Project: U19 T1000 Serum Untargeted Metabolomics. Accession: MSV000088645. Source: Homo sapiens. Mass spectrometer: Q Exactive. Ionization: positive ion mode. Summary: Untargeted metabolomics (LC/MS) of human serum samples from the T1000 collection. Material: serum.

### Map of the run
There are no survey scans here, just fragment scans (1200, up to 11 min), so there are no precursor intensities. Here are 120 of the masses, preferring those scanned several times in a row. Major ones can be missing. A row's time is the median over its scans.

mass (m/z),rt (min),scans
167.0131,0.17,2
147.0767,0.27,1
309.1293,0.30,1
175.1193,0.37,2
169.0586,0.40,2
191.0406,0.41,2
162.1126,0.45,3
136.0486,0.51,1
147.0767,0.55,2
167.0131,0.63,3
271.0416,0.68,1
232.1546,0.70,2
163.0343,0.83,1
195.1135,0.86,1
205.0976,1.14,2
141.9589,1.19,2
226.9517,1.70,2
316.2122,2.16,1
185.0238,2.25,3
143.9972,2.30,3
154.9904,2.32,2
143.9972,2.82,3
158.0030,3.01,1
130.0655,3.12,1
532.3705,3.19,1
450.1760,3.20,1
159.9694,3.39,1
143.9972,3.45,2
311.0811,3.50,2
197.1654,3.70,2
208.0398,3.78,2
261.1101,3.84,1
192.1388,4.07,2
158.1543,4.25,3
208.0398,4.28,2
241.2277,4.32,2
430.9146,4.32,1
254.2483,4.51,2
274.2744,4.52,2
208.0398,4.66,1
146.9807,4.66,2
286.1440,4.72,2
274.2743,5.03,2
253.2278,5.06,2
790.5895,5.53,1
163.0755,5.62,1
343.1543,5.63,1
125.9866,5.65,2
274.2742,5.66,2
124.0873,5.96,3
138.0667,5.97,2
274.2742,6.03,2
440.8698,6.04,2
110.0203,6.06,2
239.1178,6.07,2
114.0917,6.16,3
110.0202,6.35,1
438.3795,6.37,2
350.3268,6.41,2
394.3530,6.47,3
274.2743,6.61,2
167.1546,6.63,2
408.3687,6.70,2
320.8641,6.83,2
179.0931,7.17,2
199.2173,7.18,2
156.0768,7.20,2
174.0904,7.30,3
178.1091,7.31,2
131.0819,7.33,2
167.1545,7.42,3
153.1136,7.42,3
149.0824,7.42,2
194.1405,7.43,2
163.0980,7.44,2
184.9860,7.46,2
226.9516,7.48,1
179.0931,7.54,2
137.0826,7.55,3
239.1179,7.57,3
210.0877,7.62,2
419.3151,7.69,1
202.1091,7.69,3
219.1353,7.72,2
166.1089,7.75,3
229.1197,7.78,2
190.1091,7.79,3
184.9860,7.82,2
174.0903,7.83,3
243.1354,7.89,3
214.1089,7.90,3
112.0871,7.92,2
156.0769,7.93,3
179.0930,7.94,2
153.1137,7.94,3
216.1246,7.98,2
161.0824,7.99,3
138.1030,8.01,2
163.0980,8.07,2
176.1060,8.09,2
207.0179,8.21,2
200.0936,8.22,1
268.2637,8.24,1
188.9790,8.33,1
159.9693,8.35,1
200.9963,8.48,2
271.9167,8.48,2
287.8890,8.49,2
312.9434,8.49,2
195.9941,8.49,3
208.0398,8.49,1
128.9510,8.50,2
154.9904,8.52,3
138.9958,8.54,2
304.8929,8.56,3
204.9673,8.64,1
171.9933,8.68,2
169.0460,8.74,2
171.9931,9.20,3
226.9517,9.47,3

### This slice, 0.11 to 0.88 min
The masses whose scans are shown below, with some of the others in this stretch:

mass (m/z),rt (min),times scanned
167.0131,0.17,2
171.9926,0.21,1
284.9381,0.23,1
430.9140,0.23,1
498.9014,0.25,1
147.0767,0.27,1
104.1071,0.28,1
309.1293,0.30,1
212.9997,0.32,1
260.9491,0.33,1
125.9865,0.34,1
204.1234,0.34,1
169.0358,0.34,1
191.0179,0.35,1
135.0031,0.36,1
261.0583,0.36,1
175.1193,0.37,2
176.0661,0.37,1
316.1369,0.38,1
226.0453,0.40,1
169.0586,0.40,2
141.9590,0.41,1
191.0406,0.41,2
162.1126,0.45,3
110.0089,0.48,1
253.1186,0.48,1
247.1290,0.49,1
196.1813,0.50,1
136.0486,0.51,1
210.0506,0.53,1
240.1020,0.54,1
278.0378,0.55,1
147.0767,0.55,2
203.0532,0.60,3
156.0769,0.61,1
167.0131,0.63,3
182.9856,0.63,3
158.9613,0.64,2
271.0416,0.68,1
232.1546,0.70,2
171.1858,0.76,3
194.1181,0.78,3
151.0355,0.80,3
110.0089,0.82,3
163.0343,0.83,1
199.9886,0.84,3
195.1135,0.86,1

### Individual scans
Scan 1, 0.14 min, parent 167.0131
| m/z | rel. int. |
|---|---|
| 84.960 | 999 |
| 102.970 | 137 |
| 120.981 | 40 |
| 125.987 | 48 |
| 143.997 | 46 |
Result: Reads as inorganic or metal-containing ion. Estimated probability 0.80.

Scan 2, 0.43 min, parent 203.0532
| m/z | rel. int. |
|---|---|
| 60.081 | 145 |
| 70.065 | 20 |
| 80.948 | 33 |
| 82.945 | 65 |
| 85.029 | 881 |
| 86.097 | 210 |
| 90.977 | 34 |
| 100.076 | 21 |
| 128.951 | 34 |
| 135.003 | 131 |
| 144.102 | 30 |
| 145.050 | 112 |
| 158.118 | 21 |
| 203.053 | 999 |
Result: By mass alone: 85.029 C4H5O2+.

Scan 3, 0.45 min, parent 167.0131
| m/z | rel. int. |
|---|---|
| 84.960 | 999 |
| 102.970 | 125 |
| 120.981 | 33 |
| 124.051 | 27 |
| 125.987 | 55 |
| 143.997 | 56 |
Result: Reads as inorganic or metal-containing ion. Estimated probability 0.80.

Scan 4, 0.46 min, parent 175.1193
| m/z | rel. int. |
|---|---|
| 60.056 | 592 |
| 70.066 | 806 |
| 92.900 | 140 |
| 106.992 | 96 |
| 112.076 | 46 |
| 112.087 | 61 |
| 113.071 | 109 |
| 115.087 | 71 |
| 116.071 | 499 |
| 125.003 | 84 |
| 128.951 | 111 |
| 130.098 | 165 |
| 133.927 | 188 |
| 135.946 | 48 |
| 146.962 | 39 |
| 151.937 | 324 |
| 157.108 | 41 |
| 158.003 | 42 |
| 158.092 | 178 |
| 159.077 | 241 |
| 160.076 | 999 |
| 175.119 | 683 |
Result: Ion formula C6H15N4O2+; adduct and structure open. Estimated probability 1.00.
Fragment ions: 70.066 = C4H8N+ loss of C2H7N3O2 | 112.087 = C5H10N3+ loss of CH5NO2 | 113.071 = C5H9N2O+ loss of CH6N2O | 115.087 = C5H11N2O+ loss of CH4N2O | 116.071 = C5H10NO2+ loss of CH5N3 | 130.098 = C5H12N3O+ loss of CH3NO | 157.108 = C6H13N4O+ loss of H2O | 158.092 = C6H12N3O2+ loss of NH3 | 175.119 = precursor

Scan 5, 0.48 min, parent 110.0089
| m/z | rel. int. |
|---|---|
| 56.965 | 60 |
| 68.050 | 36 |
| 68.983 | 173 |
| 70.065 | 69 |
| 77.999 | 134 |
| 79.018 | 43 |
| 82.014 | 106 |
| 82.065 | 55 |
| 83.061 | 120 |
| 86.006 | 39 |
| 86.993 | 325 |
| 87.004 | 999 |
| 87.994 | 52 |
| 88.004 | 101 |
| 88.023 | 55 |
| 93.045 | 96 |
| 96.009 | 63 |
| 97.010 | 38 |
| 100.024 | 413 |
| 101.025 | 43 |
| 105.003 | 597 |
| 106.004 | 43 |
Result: Probably not a sample metabolite as such: magnesium adduct ion, MgC3H4NO2+. Estimated probability 0.94.

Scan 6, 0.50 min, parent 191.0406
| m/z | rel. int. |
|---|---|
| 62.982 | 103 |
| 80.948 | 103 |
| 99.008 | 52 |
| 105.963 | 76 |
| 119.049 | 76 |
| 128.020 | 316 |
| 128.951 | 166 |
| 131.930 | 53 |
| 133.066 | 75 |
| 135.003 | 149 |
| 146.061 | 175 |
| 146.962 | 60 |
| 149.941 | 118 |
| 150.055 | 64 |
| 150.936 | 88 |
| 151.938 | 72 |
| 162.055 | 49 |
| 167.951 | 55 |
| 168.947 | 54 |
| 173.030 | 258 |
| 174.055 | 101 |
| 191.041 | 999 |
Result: Neutral losses: H2O to 173.030.

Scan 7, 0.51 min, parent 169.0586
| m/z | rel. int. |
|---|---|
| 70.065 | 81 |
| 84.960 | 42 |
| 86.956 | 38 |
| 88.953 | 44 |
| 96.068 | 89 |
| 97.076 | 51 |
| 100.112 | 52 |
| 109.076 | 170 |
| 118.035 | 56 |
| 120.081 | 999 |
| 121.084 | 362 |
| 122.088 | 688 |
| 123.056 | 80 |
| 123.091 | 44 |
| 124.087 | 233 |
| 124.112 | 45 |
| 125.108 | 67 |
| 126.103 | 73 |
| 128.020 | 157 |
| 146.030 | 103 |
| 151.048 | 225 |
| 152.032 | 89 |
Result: Best ion formula, uncertain: C5H10N2NaO3+. This scan alone may not settle the call. Some main peaks are unassigned, so the spectrum may be mixed.

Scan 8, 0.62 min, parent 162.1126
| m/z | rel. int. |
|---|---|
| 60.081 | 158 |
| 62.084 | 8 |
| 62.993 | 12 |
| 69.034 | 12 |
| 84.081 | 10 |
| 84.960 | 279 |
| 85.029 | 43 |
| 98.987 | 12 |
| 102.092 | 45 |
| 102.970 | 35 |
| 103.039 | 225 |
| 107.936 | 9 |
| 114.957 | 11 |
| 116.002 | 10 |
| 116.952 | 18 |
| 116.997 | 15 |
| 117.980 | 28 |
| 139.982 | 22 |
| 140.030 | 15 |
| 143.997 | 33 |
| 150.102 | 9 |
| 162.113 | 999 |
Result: Ion formula C7H16NO3+; adduct and structure open. Estimated probability 1.00.
Fragment ions: 60.081 = C3H10N+ loss of C4H6O3 | 69.034 = C4H5O+ | 85.029 = C4H5O2+ | 102.092 = C5H12NO+ loss of C2H4O2 | 103.039 = C4H7O3+ loss of C3H9N | 162.113 = precursor

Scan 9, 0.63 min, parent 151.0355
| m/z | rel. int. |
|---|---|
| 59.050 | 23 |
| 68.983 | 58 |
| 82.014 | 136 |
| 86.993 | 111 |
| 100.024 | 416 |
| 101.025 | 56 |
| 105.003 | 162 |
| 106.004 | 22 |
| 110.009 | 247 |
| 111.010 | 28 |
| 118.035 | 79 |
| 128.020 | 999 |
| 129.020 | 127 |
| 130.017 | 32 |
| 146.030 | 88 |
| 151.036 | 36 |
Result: Probably not a sample metabolite as such: magnesium adduct ion, MgC5H7N2O2+. Estimated probability 0.79.

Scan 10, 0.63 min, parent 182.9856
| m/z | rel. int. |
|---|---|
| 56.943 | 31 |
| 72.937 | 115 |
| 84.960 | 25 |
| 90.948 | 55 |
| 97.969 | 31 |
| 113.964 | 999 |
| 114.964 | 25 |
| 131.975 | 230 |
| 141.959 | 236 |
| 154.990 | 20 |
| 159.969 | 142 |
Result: Reads as inorganic or metal-containing ion. Estimated probability 0.80.

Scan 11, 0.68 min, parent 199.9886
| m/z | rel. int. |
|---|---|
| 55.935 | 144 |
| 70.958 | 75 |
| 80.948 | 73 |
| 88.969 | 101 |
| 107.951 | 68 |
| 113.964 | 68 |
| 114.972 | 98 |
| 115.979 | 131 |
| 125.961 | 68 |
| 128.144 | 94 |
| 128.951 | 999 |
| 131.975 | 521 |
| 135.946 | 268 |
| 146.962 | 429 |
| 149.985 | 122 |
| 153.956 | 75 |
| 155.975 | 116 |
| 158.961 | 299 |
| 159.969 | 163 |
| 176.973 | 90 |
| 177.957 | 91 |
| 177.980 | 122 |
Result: Reads as inorganic or metal-containing ion. Estimated probability 0.80.

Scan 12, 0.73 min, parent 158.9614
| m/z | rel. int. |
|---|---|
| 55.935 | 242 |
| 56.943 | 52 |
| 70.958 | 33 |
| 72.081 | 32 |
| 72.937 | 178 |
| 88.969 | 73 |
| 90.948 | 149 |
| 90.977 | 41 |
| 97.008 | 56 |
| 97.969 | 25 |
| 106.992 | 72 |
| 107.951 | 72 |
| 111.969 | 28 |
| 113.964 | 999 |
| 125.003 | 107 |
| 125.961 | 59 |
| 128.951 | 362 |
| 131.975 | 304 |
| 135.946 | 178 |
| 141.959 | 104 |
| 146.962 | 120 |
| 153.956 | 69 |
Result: Reads as salt cluster ion. Estimated probability 0.80.

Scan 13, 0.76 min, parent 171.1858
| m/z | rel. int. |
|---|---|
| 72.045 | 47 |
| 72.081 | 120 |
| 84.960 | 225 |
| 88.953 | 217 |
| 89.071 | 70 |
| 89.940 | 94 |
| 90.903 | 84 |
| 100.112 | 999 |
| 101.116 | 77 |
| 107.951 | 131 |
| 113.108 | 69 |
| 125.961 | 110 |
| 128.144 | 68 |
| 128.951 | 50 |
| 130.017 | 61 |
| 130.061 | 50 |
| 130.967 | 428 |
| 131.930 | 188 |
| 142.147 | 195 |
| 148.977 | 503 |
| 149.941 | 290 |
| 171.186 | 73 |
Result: Best ion formula, uncertain: C10H23N2+. Some main peaks are unassigned, so the spectrum may be mixed.

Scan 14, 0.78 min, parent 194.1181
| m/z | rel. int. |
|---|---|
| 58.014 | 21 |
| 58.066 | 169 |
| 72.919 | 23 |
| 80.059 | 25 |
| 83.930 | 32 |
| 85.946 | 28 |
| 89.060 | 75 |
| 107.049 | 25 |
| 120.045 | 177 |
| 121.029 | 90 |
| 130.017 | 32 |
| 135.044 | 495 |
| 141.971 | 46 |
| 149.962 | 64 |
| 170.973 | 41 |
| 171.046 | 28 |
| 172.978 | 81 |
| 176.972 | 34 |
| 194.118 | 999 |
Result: C11H16NO2+; most likely C11H15NO2 as [M+H]+. No structure assigned. Estimated probability 0.86.
Ranked candidates for C11H15NO2 [M+H]+: Butyl 4-aminobenzoate, CCCCOC(=O)c1ccc(N)cc1: 0.13 | not listed: 0.87
Fragment ions: 58.066 = C3H8N+ loss of C8H8O2 | 107.049 = C7H7O+ loss of C4H9NO | 120.045 = C7H6NO+ loss of C4H10O | 121.029 = C7H5O2+ loss of C4H11N | 135.044 = C8H7O2+ loss of C3H9N | 194.118 = precursor

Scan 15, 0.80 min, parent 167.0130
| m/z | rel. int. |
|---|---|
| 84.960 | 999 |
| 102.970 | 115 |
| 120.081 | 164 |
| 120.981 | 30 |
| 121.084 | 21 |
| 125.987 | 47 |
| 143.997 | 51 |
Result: Probably not a sample metabolite as such: calcium adduct ion, CaC5H7N2O2+. Estimated probability 0.86.

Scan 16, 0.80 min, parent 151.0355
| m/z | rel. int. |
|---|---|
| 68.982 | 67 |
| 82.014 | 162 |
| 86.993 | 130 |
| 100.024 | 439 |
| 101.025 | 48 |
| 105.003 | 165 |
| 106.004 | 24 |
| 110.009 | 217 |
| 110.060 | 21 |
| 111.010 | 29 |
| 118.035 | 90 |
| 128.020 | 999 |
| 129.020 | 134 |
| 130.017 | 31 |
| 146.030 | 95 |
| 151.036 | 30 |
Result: Probably not a sample metabolite as such: magnesium adduct ion, MgC5H7N2O2+. Estimated probability 0.79.

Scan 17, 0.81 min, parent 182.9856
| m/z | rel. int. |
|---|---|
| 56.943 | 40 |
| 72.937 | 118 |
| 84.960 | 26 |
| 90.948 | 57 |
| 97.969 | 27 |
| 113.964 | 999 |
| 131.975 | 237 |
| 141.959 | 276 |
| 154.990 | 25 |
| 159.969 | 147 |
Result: Reads as inorganic or metal-containing ion. Estimated probability 0.80.

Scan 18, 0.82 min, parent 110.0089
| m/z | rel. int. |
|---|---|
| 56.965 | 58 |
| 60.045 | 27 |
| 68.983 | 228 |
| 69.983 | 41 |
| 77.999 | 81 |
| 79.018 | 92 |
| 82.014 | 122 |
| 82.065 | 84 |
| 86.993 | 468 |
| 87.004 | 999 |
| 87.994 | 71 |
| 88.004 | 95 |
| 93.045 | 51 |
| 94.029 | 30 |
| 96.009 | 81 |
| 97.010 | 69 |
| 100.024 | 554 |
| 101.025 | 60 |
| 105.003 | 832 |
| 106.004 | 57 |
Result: Probably not a sample metabolite as such: magnesium adduct ion, MgC3H4NO2+. Estimated probability 0.96.

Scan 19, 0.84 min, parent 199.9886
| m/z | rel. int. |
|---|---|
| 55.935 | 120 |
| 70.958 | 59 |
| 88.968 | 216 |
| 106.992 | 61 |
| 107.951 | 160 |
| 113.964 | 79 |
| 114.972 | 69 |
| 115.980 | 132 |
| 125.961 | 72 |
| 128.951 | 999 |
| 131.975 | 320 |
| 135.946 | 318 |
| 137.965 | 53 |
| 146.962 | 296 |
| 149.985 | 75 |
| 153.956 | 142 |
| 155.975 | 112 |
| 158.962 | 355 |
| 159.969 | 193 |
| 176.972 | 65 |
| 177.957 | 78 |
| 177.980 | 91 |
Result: Reads as inorganic or metal-containing ion. Estimated probability 0.80.

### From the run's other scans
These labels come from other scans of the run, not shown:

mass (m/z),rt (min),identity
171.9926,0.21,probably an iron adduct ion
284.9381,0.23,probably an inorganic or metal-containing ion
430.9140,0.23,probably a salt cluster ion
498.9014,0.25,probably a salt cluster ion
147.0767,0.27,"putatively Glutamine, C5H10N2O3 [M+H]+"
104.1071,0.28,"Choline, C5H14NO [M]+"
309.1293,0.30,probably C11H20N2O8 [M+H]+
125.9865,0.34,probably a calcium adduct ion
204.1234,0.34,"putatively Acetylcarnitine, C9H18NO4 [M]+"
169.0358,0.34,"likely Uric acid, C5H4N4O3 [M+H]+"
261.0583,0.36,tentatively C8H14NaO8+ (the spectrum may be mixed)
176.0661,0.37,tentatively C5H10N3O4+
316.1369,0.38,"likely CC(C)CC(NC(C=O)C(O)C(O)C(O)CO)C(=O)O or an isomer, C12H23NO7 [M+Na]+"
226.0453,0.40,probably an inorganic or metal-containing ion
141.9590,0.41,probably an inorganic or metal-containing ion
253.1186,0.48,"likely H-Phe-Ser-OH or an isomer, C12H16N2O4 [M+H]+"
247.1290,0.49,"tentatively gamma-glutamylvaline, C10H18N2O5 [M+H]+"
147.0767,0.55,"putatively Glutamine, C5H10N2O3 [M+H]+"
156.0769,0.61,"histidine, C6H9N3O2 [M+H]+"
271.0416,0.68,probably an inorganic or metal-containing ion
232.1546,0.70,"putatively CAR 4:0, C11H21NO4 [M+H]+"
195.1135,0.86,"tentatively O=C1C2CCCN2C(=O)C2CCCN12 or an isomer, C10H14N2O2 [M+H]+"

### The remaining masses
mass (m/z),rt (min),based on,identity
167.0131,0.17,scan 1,probably an inorganic or metal-containing ion
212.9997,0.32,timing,probably [M+2Na-H]+ of the molecule that gives 169.0358 (likely Uric acid)
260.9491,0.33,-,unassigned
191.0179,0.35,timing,probably [M+Na]+ of the molecule that gives 169.0358 (likely Uric acid)
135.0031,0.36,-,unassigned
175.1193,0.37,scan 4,C6H15N4O2+
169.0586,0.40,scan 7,tentatively C5H10N2NaO3+ (the spectrum may be mixed)
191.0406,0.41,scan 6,unassigned
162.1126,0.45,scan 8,C7H16NO3+
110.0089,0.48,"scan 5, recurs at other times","probably a magnesium adduct ion (perhaps background, or a peak's tail)"
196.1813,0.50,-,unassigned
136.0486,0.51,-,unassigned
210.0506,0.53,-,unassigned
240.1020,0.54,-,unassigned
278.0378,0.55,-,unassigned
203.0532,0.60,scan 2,unassigned
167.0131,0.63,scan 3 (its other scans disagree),probably an inorganic or metal-containing ion
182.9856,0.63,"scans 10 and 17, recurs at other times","probably an inorganic or metal-containing ion (perhaps background, or a peak's tail)"
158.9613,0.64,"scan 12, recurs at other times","probably a salt cluster ion (perhaps background, or a peak's tail)"
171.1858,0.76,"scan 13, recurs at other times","tentatively C10H23N2+ (the spectrum may be mixed) (perhaps background, or a peak's tail)"
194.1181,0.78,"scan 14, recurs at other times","probably C11H15NO2 [M+H]+ (perhaps background, or a peak's tail)"
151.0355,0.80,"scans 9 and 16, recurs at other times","probably a magnesium adduct ion (perhaps background, or a peak's tail)"
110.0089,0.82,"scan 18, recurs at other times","probably a magnesium adduct ion (perhaps background, or a peak's tail)"
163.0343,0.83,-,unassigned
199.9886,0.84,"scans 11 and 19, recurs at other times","probably an inorganic or metal-containing ion (perhaps background, or a peak's tail)"

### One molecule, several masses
- At 0.34 min, 3 masses probably come from one molecule, likely Uric acid (C5H4N4O3): 169.0358 [M+H]+, 191.0179 [M+Na]+ and 212.9997 [M+2Na-H]+.